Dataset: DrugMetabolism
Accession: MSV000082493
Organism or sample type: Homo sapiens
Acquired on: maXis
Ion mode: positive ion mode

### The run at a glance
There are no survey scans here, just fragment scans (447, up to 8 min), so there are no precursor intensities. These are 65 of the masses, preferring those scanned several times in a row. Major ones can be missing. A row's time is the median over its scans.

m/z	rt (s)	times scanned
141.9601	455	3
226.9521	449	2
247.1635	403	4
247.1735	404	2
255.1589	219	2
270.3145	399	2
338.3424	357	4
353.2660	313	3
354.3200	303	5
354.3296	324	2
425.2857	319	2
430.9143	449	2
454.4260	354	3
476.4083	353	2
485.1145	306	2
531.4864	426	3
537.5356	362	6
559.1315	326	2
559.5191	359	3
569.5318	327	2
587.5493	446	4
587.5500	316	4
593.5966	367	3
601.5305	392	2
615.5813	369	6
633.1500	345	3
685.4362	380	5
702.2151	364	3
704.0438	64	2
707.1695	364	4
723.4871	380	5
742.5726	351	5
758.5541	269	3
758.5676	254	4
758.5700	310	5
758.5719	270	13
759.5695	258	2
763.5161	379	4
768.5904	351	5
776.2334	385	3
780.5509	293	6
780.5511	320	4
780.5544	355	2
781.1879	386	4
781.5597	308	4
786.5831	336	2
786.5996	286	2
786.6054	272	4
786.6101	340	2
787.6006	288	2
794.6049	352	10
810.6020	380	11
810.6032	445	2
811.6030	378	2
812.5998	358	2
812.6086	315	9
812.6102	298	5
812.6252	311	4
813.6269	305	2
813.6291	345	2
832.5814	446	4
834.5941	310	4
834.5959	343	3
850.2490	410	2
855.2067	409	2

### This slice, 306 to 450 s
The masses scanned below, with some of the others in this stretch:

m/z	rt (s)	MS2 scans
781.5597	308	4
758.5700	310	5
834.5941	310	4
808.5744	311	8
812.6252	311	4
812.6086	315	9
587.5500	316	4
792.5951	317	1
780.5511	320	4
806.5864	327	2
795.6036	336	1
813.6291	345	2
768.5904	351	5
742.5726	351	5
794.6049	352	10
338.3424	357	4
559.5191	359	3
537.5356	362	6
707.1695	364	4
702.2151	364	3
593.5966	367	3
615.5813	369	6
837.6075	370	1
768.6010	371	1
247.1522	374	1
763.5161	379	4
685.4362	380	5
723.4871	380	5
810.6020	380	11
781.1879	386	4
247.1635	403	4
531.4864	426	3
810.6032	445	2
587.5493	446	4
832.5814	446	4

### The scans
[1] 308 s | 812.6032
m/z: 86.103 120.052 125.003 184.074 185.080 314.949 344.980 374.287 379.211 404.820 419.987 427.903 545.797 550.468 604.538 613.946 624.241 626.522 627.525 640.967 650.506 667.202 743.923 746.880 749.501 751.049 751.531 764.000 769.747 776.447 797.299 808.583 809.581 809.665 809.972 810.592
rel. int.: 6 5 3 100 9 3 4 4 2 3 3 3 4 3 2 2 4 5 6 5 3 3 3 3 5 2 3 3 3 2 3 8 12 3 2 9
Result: Probably PC 38:4, C46H84NO8P, as [M+H]+. The selected precursor is its M+2 isotope peak. (p = 0.70)

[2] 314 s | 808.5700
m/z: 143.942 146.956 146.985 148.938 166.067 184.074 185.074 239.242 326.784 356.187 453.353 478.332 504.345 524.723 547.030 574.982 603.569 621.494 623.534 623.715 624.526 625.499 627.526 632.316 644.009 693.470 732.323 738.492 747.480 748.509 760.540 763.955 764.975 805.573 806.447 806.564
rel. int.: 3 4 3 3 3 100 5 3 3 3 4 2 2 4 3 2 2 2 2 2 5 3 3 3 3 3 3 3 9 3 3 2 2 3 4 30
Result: Tentative composition C42H83NO11P+. (p = 0.65). Likely class: Glycerophospholipids.
Possible structures for C42H82NO11P [M+H]+ (probability): 44% CCCCCCCCCCCCCCCC(=O)OCC(COP(=O)([O-])OCC[N+](C)(C)C)OC(=O)CCCCCCCC1OOC(CCCCCCCC)O1; 56% not listed

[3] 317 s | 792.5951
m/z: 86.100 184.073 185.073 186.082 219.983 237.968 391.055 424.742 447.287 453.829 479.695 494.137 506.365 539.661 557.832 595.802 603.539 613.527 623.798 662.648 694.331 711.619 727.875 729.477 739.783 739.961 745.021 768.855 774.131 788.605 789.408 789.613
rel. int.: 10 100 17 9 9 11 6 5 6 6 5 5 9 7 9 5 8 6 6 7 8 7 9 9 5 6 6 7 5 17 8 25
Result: Tentatively the lipid PC O-38:6 (C46H82NO7P, [M+H]+). (p = 0.58)

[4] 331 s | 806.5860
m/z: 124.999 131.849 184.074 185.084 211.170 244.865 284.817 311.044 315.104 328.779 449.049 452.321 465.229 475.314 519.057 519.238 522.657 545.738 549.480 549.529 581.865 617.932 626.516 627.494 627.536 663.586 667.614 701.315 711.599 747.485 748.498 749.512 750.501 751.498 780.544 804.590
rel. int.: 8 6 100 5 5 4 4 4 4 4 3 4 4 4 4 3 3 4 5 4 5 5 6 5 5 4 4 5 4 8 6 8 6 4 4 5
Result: Tentative composition C45H86KNO6P+. Another ion of the same compound would help confirm this. (p = 0.63)

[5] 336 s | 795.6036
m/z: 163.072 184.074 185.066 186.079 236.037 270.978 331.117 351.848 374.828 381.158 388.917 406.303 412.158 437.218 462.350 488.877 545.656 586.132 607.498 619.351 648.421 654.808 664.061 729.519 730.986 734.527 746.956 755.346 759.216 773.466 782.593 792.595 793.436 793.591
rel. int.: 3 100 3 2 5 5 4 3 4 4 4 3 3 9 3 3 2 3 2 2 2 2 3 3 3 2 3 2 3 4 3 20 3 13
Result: Tentatively the lipid PC O-38:5 (C46H84NO7P, [M+H]+). The selected precursor is its M+1 isotope peak. (p = 0.65)

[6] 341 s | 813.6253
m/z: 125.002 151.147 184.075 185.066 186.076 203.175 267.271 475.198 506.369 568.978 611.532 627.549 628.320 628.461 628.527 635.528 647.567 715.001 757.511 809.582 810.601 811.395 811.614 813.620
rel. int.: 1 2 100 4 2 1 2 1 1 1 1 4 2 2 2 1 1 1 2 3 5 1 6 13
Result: Tentatively the lipid PC 38:3 (C46H86NO8P, [M+H]+). The selected precursor is its M+1 isotope peak. (p = 0.57)

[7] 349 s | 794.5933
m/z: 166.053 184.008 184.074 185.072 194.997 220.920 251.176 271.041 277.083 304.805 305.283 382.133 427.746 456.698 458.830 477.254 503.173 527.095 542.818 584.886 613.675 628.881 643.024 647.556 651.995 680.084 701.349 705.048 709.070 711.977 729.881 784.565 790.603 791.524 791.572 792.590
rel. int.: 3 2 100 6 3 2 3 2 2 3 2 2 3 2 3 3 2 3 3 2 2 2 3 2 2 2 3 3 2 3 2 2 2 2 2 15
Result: Tentatively the lipid PC O-38:6 (C46H82NO7P, [M+H]+). The selected precursor is its M+2 isotope peak. (p = 0.58)

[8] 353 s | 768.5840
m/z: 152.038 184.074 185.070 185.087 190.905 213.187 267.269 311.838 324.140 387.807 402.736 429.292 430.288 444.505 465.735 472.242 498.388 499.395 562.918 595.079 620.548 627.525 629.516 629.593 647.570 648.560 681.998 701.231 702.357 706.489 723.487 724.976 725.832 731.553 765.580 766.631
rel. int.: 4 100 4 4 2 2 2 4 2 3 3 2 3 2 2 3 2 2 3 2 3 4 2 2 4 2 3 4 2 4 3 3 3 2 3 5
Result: Tentative composition C44H83NO7P+. (p = 0.83) Likely class: Glycerophospholipids. A better scan would help confirm this.

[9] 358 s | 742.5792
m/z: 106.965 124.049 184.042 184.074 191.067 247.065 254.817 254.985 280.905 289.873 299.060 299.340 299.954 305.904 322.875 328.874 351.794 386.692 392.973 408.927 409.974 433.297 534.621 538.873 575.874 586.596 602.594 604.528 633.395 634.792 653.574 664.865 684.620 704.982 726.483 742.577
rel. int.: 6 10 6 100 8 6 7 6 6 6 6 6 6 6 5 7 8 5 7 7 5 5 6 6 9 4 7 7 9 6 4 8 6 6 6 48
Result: Probably PC O-34:3, C42H80NO7P, as [M+H]+. A better scan would help confirm this. (p = 0.70)

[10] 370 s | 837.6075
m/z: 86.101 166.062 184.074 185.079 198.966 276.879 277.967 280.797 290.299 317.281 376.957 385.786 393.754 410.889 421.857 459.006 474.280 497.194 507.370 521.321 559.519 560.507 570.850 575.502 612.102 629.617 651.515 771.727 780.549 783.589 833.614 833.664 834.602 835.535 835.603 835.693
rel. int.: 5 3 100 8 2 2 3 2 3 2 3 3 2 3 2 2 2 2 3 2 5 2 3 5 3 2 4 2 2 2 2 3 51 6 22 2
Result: Tentative composition C47H86N2O8P+. (p = 0.58)

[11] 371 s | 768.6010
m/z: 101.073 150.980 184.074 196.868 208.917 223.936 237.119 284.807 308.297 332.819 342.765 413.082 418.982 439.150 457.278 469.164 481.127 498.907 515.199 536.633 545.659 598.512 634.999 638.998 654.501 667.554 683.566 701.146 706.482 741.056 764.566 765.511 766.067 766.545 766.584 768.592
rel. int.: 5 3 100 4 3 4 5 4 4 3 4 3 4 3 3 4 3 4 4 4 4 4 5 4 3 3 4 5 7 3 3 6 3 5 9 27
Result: Tentatively the lipid SM 38:5;O2 (C43H79N2O6P, [M+NH4]+). (p = 0.58)

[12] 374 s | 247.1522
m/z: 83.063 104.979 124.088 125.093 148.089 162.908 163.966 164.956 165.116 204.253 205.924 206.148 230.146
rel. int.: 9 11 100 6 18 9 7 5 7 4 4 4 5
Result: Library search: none. Ranked ion formulas (unconfirmed): C12H23O5+ 0.24.

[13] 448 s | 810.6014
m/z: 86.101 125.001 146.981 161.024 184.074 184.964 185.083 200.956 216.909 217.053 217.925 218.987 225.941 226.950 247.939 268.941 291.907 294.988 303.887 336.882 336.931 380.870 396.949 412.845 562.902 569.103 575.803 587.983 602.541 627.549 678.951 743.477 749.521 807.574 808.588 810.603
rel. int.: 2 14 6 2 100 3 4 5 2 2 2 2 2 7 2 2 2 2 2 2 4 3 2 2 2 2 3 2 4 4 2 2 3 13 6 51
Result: Ion C46H85NO8P+, likely [M+H]+ of C46H84NO8P; structure open. (p = 0.98) Likely class: Glycerophospholipids.

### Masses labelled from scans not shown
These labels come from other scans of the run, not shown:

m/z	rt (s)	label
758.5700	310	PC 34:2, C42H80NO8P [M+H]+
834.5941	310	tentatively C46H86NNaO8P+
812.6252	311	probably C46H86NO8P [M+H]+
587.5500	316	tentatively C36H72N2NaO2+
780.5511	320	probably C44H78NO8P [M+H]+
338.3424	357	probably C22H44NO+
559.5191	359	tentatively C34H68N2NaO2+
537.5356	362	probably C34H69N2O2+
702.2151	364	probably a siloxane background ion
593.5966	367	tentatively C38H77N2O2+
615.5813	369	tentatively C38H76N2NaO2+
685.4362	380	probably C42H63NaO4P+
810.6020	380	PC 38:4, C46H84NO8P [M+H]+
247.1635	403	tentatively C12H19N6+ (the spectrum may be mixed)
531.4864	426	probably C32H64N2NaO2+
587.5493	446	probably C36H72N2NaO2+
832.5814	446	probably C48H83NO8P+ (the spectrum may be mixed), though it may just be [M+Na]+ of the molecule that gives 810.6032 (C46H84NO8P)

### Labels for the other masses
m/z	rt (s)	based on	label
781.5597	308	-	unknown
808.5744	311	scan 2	tentatively C42H83NO11P+
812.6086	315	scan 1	perhaps an isotope peak of C46H85NO8P+
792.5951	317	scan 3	tentatively PC O-38:6, C46H82NO7P [M+H]+
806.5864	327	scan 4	tentatively C45H86KNO6P+
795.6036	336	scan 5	perhaps an isotope peak of C46H85NO7P+
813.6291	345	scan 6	perhaps an isotope peak of C46H87NO8P+
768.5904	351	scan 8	tentatively C44H83NO7P+
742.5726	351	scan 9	likely PC O-34:3, C42H80NO7P [M+H]+
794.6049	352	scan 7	perhaps an isotope peak of C46H83NO7P+
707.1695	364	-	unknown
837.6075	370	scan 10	tentatively C47H86N2O8P+
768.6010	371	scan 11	tentatively SM 38:5;O2, C43H79N2O6P [M+NH4]+
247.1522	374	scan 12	unknown
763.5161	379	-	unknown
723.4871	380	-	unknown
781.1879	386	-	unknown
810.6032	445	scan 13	probably C46H84NO8P [M+H]+